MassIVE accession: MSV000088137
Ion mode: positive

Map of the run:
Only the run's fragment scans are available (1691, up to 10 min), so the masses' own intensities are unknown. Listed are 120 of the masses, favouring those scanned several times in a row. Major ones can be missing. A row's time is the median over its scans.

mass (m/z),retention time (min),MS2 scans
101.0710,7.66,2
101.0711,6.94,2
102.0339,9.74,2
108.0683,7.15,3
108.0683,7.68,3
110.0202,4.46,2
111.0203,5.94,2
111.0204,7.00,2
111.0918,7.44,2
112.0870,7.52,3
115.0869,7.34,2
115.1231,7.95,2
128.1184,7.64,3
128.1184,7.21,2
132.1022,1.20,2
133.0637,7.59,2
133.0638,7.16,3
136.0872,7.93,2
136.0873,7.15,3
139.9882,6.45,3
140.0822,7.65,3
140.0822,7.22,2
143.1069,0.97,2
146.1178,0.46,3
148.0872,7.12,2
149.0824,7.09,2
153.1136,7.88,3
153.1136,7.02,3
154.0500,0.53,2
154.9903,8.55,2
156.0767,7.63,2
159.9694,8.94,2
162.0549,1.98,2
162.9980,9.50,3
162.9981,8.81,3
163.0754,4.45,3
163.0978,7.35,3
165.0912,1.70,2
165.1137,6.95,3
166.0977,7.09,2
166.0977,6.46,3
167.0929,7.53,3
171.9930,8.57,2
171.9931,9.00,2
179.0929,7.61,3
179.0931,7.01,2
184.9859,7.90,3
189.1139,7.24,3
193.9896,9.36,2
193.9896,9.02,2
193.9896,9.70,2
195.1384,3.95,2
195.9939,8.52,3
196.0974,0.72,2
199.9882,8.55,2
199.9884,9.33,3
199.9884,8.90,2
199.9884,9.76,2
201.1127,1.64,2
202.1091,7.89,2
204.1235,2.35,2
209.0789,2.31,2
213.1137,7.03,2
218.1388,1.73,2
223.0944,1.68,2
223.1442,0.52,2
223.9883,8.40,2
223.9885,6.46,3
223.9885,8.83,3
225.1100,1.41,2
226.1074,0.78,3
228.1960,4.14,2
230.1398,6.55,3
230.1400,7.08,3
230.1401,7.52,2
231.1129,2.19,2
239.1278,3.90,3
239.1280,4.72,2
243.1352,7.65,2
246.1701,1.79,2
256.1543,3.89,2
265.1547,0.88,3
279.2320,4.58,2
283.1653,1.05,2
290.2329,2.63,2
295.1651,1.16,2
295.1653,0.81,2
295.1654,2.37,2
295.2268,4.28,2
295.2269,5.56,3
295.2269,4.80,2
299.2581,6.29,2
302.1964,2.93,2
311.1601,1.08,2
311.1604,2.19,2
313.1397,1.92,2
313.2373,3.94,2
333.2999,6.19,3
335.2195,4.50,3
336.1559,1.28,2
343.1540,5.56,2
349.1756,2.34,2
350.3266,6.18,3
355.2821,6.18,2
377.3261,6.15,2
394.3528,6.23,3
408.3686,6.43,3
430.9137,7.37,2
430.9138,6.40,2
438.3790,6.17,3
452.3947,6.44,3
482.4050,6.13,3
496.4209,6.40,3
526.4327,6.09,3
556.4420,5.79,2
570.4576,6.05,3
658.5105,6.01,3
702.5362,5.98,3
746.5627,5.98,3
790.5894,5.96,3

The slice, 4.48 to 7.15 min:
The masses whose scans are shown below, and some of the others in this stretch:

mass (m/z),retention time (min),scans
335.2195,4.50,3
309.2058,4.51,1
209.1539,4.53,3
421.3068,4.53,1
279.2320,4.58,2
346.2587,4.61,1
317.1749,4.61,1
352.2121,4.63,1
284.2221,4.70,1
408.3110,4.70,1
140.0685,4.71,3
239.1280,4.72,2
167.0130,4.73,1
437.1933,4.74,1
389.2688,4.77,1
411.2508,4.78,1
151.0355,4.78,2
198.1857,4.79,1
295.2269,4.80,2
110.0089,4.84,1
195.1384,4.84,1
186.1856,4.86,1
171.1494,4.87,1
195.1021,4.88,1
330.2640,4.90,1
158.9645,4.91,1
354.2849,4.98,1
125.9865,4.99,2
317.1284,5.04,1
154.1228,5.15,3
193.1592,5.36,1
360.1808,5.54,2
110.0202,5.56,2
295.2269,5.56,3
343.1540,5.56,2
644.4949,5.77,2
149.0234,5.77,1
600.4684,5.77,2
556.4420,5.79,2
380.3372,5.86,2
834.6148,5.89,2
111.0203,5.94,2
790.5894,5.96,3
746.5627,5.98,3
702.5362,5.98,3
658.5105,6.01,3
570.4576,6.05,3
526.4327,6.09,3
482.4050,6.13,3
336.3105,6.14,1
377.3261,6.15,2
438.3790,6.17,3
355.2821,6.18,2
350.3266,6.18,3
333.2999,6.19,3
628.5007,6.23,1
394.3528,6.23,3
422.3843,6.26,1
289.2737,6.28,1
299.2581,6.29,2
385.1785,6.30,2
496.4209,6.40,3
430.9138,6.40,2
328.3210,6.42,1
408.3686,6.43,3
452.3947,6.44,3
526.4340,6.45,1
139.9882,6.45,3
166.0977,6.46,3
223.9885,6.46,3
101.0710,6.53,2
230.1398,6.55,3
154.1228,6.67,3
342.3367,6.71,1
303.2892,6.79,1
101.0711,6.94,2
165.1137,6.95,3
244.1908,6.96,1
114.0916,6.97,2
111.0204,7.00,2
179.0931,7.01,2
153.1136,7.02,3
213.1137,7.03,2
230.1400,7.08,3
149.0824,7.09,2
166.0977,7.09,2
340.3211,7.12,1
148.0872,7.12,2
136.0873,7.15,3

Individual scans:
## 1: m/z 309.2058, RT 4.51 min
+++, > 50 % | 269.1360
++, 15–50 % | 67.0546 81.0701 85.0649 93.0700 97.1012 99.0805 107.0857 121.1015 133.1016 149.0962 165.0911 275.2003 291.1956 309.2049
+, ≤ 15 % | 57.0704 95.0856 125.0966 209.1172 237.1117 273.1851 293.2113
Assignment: Composition C18H29O4+; not identified further. A better scan would help confirm this.
Annotated peaks: 309.2049 C18H29O4+ (precursor); 291.1956 C18H27O3+; 273.1851 C18H25O2+; 237.1117 C13H17O4+; 209.1172 C12H17O3+; 165.0911 C10H13O2+; 149.0962 C10H13O+; 133.1016 C10H13+; 125.0966 C8H13O+; 121.1015 C9H13+; 107.0857 C8H11+; 99.0805 C6H11O+; 97.1012 C7H13+; 95.0856 C7H11+; 93.0700 C7H9+; 85.0649 C5H9O+; 81.0701 C6H9+; 67.0546 C5H7+; 57.0704 C4H9+

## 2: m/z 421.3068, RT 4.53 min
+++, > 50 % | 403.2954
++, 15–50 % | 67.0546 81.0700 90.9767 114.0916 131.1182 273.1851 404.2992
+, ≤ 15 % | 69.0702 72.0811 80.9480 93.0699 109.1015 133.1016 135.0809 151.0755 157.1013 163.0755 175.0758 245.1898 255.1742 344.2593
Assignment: Ion C24H41N2O4+, likely [M+H]+ of C24H40N2O4; structure open.
Annotated peaks: 403.2954 C24H39N2O3+; 344.2593 C22H34NO2+; 273.1851 C18H25O2+; 245.1898 C17H25O+; 175.0758 C11H11O2+; 163.0755 C10H11O2+; 157.1013 C12H13+; 151.0755 C9H11O2+; 135.0809 C9H11O+; 133.1016 C10H13+; 131.1182 C6H15N2O+; 114.0916 C6H12NO+; 109.1015 C8H13+; 93.0699 C7H9+; 81.0700 C6H9+; 72.0811 C4H10N+; 69.0702 C5H9+; 67.0546 C5H7+

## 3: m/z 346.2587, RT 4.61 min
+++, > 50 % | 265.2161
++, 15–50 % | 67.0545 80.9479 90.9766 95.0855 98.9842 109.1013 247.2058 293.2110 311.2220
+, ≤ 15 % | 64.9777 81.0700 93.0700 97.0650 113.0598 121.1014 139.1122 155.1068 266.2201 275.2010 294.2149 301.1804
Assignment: Ion C18H36NO5+, likely [M+NH4]+ of C18H32O5; structure open. A better scan would help confirm this.
Annotated peaks: 311.2220 C18H31O4+; 293.2110 C18H29O3+; 275.2010 C18H27O2+; 265.2161 C17H29O2+; 247.2058 C17H27O+; 155.1068 C9H15O2+; 139.1122 C9H15O+; 121.1014 C9H13+; 113.0598 C6H9O2+; 109.1013 C8H13+; 97.0650 C6H9O+; 95.0855 C7H11+; 93.0700 C7H9+; 81.0700 C6H9+; 67.0545 C5H7+

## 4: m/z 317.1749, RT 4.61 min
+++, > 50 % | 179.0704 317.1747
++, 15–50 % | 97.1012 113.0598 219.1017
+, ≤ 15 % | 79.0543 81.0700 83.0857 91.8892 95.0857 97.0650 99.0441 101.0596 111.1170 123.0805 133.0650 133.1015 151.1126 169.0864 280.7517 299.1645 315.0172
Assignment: Composition C19H25O4+; not identified further.
Annotated peaks: 317.1747 C19H25O4+ (precursor); 299.1645 C19H23O3+; 219.1017 C13H15O3+; 179.0704 C10H11O3+; 169.0864 C9H13O3+; 151.1126 C10H15O+; 133.1015 C10H13+; 133.0650 C9H9O+; 123.0805 C8H11O+; 113.0598 C6H9O2+; 111.1170 C8H15+; 101.0596 C5H9O2+; 99.0441 C5H7O2+; 97.1012 C7H13+; 97.0650 C6H9O+; 95.0857 C7H11+; 83.0857 C6H11+; 81.0700 C6H9+; 79.0543 C6H7+

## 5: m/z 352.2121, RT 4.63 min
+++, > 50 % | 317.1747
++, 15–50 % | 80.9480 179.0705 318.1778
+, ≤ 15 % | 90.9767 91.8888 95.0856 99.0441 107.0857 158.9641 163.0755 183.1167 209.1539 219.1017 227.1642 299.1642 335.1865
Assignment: Ion formula probably C19H30NO5+.
Annotated peaks: 335.1865 C19H27O5+; 317.1747 C19H25O4+; 299.1642 C19H23O3+; 227.1642 C13H23O3+; 219.1017 C13H15O3+; 209.1539 C13H21O2+; 183.1167 C14H15+; 179.0705 C10H11O3+; 163.0755 C10H11O2+; 107.0857 C8H11+; 99.0441 C5H7O2+; 95.0856 C7H11+

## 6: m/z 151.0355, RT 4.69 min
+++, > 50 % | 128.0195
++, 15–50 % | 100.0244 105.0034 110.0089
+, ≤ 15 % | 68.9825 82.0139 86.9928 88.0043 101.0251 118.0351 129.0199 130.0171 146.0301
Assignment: Reads as magnesium adduct ion (MgC5H7N2O2+).

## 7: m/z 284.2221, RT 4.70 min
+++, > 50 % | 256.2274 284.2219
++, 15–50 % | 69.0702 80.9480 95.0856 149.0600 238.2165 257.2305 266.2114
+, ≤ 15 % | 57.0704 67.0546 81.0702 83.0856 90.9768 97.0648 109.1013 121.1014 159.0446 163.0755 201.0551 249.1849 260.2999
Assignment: Composition C16H30NO3+; not identified further.
Annotated peaks: 284.2219 C16H30NO3+ (precursor); 266.2114 C16H28NO2+; 256.2274 C15H30NO2+; 249.1849 C16H25O2+; 238.2165 C15H28NO+; 149.0600 C9H9O2+; 121.1014 C9H13+; 109.1013 C8H13+; 97.0648 C6H9O+; 95.0856 C7H11+; 83.0856 C6H11+; 81.0702 C6H9+; 69.0702 C5H9+; 67.0546 C5H7+; 57.0704 C4H9+

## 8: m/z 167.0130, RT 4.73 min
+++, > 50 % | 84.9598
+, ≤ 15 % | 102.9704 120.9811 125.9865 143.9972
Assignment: Reads as inorganic or metal-containing ion.

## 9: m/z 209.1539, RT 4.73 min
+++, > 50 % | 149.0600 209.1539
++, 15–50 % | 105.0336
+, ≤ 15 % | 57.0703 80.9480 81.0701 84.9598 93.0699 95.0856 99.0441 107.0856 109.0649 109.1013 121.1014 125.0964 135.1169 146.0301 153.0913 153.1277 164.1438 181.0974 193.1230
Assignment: Ion formula probably C13H21O2+.
Annotated peaks: 209.1539 C13H21O2+ (precursor); 193.1230 C12H17O2+; 153.1277 C10H17O+; 153.0913 C9H13O2+; 135.1169 C10H15+; 125.0964 C8H13O+; 121.1014 C9H13+; 109.1013 C8H13+; 109.0649 C7H9O+; 107.0856 C8H11+; 105.0336 C7H5O+; 99.0441 C5H7O2+; 95.0856 C7H11+; 93.0699 C7H9+; 81.0701 C6H9+; 57.0703 C4H9+

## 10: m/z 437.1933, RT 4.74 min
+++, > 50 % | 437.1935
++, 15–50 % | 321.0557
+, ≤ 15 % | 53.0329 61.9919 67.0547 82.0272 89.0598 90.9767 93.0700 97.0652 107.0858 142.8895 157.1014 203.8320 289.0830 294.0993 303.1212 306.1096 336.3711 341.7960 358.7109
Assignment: Ion formula probably C24H30NaO6+. A better scan would help confirm this.

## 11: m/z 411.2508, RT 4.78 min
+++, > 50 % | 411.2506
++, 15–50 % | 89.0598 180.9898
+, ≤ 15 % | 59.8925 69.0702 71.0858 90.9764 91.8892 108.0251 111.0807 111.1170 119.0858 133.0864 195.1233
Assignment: Ion C24H36NaO4+, likely [M+Na]+ of C24H36O4; structure open. This ion alone may not settle the call.
Annotated peaks: 411.2506 C24H36NaO4+ (precursor); 119.0858 C9H11+; 111.1170 C8H15+; 111.0807 C7H11O+; 71.0858 C5H11+; 69.0702 C5H9+

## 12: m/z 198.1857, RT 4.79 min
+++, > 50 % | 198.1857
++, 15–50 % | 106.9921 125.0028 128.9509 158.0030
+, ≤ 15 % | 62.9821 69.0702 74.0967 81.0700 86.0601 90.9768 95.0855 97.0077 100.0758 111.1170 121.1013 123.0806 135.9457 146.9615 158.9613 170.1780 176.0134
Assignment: Composition C12H24NO+; not identified further. A better scan would help confirm this.

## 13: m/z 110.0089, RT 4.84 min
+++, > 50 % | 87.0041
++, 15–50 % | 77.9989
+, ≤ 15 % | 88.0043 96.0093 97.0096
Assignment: Reads as magnesium adduct ion (MgC3H4NO2+).

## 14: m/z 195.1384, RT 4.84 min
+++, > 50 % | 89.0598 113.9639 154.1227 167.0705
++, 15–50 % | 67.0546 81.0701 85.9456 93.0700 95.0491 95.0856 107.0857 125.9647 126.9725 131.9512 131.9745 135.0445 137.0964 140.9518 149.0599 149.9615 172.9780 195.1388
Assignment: Ion C12H19O2+, likely [M+H]+ of C12H18O2; structure open. Much of the strong signal is not assigned to this ion.

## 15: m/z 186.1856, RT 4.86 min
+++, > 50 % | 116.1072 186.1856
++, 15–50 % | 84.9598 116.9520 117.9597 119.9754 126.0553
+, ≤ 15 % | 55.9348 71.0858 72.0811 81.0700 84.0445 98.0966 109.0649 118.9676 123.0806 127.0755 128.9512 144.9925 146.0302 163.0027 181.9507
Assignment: Ion C11H24NO+, likely [M+H]+ of C11H23NO; structure open.

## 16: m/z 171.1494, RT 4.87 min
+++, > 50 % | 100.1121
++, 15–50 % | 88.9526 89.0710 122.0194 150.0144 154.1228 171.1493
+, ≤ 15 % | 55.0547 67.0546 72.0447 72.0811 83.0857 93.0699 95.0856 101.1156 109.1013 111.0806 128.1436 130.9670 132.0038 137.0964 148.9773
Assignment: Ion C9H19N2O+, likely [M+H]+ of C9H18N2O; structure open.
Annotated peaks: 171.1493 C9H19N2O+ (precursor); 154.1228 C9H16NO+; 128.1436 C8H18N+; 111.0806 C7H11O+; 109.1013 C8H13+; 100.1121 C6H14N+; 95.0856 C7H11+; 93.0699 C7H9+; 89.0710 C3H9N2O+; 83.0857 C6H11+; 72.0811 C4H10N+; 72.0447 C3H6NO+; 67.0546 C5H7+; 55.0547 C4H7+

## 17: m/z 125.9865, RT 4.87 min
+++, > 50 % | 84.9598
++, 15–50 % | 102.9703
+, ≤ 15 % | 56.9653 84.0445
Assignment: Reads as calcium adduct ion (CaC3H4NO2+).

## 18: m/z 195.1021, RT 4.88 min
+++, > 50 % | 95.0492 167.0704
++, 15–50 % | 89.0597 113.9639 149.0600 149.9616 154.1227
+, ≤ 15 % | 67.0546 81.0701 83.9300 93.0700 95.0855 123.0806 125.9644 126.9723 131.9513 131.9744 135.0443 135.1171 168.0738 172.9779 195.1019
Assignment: Ion C11H15O3+, likely [M+H]+ of C11H14O3; structure open.
Annotated peaks: 195.1019 C11H15O3+ (precursor); 167.0704 C9H11O3+; 149.0600 C9H9O2+; 135.0443 C8H7O2+; 123.0806 C8H11O+; 95.0855 C7H11+; 95.0492 C6H7O+; 93.0700 C7H9+; 81.0701 C6H9+; 67.0546 C5H7+
Chance of each structure for C11H14O3 [M+H]+: 0.07 Butyl paraben, CCCCOC(=O)c1ccc(O)cc1; 0.05 Ethyl 4-ethoxybenzoate, CCOC(=O)c1ccc(OCC)cc1; 0.88 none of these

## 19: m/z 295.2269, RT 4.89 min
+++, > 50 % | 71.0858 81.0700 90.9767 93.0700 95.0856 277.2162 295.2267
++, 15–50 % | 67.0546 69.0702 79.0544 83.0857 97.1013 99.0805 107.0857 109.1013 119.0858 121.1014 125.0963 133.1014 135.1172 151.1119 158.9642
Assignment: Ion C18H31O3+, likely [M+H]+ of C18H30O3; structure open.
Annotated peaks: 295.2267 C18H31O3+ (precursor); 277.2162 C18H29O2+; 151.1119 C10H15O+; 135.1172 C10H15+; 133.1014 C10H13+; 125.0963 C8H13O+; 121.1014 C9H13+; 119.0858 C9H11+; 109.1013 C8H13+; 107.0857 C8H11+; 99.0805 C6H11O+; 97.1013 C7H13+; 95.0856 C7H11+; 93.0700 C7H9+; 83.0857 C6H11+; 81.0700 C6H9+; 79.0544 C6H7+; 71.0858 C5H11+; 69.0702 C5H9+; 67.0546 C5H7+

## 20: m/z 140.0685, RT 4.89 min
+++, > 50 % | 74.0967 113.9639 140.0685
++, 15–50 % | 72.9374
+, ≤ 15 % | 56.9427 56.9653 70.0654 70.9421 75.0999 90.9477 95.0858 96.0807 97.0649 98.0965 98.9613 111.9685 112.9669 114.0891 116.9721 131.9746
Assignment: Low-mass fragments fit 70.0654 C4H8N+. No confident formula. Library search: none.

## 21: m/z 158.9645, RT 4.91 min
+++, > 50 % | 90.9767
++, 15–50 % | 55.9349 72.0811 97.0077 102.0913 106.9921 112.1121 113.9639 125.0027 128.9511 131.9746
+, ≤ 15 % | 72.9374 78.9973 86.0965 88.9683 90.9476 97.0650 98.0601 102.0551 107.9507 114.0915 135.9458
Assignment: Reads as salt cluster ion. A better scan would help confirm this.

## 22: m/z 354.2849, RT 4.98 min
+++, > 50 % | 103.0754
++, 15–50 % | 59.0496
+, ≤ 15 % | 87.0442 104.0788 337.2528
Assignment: Ion C17H40NO6+, likely [M+NH4]+ of C17H36O6; structure open. Class: Organooxygen compounds.
Annotated peaks: 103.0754 C5H11O2+; 87.0442 C4H7O2+; 59.0496 C3H7O+
Chance of each structure for C17H36O6 [M+NH4]+: 0.42 CCCCOCCOCCOCOCCOCCOCCCC; 0.58 none of these

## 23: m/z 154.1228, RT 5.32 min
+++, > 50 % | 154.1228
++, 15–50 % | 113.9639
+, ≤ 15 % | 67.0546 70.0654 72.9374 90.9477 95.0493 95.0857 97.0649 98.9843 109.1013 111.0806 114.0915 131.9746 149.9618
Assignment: Reads as inorganic or metal-containing ion.

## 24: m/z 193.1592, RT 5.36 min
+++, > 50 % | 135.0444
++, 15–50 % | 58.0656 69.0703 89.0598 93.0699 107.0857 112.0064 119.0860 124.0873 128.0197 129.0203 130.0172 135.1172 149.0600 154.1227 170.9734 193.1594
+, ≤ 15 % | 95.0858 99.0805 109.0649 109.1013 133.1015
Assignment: Composition C13H21O+; not identified further. A better scan would help confirm this. Much of the strong signal is not assigned to this ion.

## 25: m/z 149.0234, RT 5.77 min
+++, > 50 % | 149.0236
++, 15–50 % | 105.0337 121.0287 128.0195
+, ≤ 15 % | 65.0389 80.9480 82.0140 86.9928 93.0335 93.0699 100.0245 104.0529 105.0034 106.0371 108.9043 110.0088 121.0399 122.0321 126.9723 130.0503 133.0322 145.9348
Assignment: Composition C8H5O3+; not identified further.
Annotated peaks: 149.0236 C8H5O3+ (precursor); 121.0287 C7H5O2+; 105.0337 C7H5O+; 93.0335 C6H5O+; 65.0389 C5H5+

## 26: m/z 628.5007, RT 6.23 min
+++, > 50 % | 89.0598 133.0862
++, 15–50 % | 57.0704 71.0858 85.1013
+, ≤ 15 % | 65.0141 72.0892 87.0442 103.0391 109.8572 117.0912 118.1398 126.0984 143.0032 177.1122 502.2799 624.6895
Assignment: Ion C32H70NO10+, likely [M+NH4]+ of C32H66O10; structure open. Class: Organooxygen compounds.
Annotated peaks: 177.1122 C8H17O4+; 133.0862 C6H13O3+; 117.0912 C6H13O2+; 103.0391 C4H7O3+; 89.0598 C4H9O2+; 87.0442 C4H7O2+; 85.1013 C6H13+; 71.0858 C5H11+; 57.0704 C4H9+
Chance of each structure for C32H66O10 [M+NH4]+: 0.50 CCCCCCCCCCCCCCOCCOCCOCCOCCOCCOCCOCCOCCOCCO; 0.50 none of these

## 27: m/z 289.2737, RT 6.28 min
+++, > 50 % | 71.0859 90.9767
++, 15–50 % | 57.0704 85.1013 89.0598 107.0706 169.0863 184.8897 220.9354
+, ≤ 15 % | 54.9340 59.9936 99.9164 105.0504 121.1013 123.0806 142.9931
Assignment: Ion C17H37O3+, likely [M+H]+ of C17H36O3; structure open. Class: Organooxygen compounds.
Annotated peaks: 121.1013 C9H13+; 107.0706 C4H11O3+; 85.1013 C6H13+; 71.0859 C5H11+; 57.0704 C4H9+

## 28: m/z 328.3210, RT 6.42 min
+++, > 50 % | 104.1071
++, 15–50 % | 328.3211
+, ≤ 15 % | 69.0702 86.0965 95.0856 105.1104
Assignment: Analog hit: Pentadecanoyl Ethanolamide | CCCCCCCCCCCCCCC(=O)NCCO | [M+H]+ | delta +42.0470 | +C3H6. Formula C20H41NO2, [M+H]+. Likely change: C3H6 more (longer chain). The scaffold is a hypothesis.
Annotated peaks: 328.3211 C20H42NO2+ (precursor); 104.1071 C5H14NO+; 95.0856 C7H11+; 69.0702 C5H9+

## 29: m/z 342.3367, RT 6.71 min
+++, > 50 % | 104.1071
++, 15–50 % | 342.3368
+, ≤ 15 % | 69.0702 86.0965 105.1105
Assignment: Ion C21H44NO2+, likely [M+H]+ of C21H43NO2; structure open.
Annotated peaks: 342.3368 C21H44NO2+ (precursor); 104.1071 C5H14NO+; 86.0965 C5H12N+; 69.0702 C5H9+

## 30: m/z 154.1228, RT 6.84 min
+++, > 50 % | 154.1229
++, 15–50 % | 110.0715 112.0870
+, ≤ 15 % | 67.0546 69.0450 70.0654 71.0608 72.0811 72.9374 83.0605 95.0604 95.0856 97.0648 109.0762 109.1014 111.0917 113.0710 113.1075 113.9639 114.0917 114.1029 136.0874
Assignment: Ion formula probably C9H16NO+.

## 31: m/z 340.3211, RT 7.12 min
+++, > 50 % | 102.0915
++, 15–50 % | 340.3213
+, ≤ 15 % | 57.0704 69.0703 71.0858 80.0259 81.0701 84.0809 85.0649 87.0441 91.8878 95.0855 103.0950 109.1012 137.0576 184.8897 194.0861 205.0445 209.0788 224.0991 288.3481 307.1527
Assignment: Ion C21H42NO2+, likely [M+H]+ of C21H41NO2; structure open.
Annotated peaks: 340.3213 C21H42NO2+ (precursor); 109.1012 C8H13+; 102.0915 C5H12NO+; 95.0855 C7H11+; 87.0441 C4H7O2+; 85.0649 C5H9O+; 84.0809 C5H10N+; 81.0701 C6H9+; 71.0858 C5H11+; 69.0703 C5H9+; 57.0704 C4H9+
Chance of each structure for C21H41NO2 [M+H]+: 0.19 N-(4-oxopentyl)hexadecanamide, CCCCCCCCCCCCCCCC(=O)NCCCC(C)=O; 0.14 N-(2-oxopentan-3-yl)hexadecanamide, CCCCCCCCCCCCCCCC(=O)NC(CC)C(C)=O; 0.67 none of these

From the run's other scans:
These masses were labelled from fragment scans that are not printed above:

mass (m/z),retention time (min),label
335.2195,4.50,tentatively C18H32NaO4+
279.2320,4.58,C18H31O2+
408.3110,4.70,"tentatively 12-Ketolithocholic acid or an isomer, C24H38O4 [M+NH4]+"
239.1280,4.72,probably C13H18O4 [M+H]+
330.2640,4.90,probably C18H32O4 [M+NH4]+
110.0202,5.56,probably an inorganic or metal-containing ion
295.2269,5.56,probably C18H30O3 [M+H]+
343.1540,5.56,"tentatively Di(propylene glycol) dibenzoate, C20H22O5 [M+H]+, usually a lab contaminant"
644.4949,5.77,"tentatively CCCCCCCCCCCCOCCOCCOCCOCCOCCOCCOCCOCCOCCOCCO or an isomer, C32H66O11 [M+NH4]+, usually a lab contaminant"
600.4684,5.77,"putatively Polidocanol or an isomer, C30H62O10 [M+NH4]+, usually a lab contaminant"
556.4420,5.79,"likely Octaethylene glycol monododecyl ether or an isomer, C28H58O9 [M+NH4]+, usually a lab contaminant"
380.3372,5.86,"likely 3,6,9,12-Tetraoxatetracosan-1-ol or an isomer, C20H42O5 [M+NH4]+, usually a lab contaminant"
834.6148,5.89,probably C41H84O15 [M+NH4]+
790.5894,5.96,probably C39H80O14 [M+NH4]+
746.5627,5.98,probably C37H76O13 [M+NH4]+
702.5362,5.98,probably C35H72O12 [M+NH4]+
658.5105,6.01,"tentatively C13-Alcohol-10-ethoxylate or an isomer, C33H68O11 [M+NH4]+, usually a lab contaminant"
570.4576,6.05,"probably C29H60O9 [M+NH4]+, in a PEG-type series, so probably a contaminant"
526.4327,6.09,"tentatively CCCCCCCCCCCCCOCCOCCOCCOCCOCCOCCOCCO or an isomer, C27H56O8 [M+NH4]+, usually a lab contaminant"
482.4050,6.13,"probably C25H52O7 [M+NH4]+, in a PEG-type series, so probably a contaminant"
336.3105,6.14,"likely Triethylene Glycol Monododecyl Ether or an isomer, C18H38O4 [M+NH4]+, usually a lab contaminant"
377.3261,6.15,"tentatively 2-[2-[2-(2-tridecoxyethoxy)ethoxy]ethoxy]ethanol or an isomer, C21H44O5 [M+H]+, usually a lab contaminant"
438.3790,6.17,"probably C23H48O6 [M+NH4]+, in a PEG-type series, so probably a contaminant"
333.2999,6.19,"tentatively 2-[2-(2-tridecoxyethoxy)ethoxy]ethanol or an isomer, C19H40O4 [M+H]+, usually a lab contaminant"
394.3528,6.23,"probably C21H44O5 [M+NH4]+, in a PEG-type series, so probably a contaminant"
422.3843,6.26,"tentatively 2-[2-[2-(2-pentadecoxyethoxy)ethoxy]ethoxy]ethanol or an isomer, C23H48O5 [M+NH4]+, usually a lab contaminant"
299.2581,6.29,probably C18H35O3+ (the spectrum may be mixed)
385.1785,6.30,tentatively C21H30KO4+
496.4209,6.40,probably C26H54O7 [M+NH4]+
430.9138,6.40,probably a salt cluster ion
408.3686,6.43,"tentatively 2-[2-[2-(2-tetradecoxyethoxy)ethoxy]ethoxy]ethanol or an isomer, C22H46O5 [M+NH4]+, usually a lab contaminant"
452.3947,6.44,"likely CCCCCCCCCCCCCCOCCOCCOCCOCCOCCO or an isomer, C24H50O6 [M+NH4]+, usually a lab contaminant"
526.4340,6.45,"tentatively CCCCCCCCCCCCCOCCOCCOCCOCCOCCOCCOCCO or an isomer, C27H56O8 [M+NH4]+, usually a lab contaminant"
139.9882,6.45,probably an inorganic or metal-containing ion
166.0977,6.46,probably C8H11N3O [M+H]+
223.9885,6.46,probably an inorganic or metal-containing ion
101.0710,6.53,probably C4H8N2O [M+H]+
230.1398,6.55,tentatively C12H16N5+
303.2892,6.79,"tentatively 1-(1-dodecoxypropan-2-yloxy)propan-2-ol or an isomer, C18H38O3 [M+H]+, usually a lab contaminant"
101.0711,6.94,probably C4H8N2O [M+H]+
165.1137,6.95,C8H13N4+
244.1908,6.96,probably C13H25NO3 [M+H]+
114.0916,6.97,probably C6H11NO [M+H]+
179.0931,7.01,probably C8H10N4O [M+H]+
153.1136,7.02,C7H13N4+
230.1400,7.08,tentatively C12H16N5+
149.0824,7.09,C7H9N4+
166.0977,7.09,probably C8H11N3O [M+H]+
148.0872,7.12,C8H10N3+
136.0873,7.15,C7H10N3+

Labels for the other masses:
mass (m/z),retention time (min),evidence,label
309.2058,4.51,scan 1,probably C18H29O4+
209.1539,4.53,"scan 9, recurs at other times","tentatively C13H21O2+ (perhaps background, or a peak's tail)"
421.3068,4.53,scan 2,probably C24H40N2O4 [M+H]+
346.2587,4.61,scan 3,probably C18H32O5 [M+NH4]+
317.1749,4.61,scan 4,C19H25O4+
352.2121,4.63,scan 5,tentatively C19H30NO5+
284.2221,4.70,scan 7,C16H30NO3+
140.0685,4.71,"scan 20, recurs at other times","not assigned (perhaps background, or a peak's tail)"
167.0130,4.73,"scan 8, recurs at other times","probably an inorganic or metal-containing ion (perhaps background, or a peak's tail)"
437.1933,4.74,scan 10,tentatively C24H30NaO6+
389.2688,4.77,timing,probably [M+H]+ of the molecule that gives 411.2508 (C24H36O4)
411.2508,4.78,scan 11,probably C24H36O4 [M+Na]+
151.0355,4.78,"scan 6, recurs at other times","probably a magnesium adduct ion (perhaps background, or a peak's tail)"
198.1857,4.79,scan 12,probably C12H24NO+
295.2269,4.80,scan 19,probably C18H30O3 [M+H]+
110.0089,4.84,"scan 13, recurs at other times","probably a magnesium adduct ion (perhaps background, or a peak's tail)"
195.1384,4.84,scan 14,probably C12H18O2 [M+H]+ (the spectrum may be mixed)
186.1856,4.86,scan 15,probably C11H23NO [M+H]+
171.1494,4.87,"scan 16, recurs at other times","probably C9H18N2O [M+H]+ (perhaps background, or a peak's tail)"
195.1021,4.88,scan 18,probably C11H14O3 [M+H]+
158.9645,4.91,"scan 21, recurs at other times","probably a salt cluster ion (perhaps background, or a peak's tail)"
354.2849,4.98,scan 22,probably C17H36O6 [M+NH4]+
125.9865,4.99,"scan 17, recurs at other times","probably a calcium adduct ion (perhaps background, or a peak's tail)"
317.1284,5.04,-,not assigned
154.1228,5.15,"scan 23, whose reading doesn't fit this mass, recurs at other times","not assigned (perhaps background, or a peak's tail)"
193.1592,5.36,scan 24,probably C13H21O+ (the spectrum may be mixed)
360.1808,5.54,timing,"probably [M+NH4]+ of the molecule that gives 343.1540 (tentatively Di(propylene glycol) dibenzoate), usually a lab contaminant"
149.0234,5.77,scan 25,C8H5O3+
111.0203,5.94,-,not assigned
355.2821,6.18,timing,"probably [M+Na]+ of the molecule that gives 333.2999 (tentatively 2-[2-(2-tridecoxyethoxy)ethoxy]ethanol or an isomer), usually a lab contaminant"
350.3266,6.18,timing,"probably [M+NH4]+ of the molecule that gives 333.2999 (tentatively 2-[2-(2-tridecoxyethoxy)ethoxy]ethanol or an isomer), usually a lab contaminant"
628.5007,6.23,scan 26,probably C32H66O10 [M+NH4]+
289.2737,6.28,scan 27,probably C17H36O3 [M+H]+
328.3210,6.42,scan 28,probably C20H41NO2 [M+H]+
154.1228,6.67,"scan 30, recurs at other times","tentatively C9H16NO+ (perhaps background, or a peak's tail)"
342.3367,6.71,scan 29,probably C21H43NO2 [M+H]+
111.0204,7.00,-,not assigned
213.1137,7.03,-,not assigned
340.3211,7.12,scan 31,probably C21H41NO2 [M+H]+

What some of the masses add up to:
- At 4.78 min, 2 masses probably come from one molecule, C24H36O4: 411.2508 [M+Na]+ and 389.2688 [M+H]+.
- At 5.56 min, 2 masses probably come from one molecule, tentatively Di(propylene glycol) dibenzoate (C20H22O5), usually a lab contaminant: 343.1540 [M+H]+ and 360.1808 [M+NH4]+.
- At 6.19 min, 3 masses probably come from one molecule, tentatively 2-[2-(2-tridecoxyethoxy)ethoxy]ethanol or an isomer (C19H40O4), usually a lab contaminant: 333.2999 [M+H]+, 355.2821 [M+Na]+ and 350.3266 [M+NH4]+.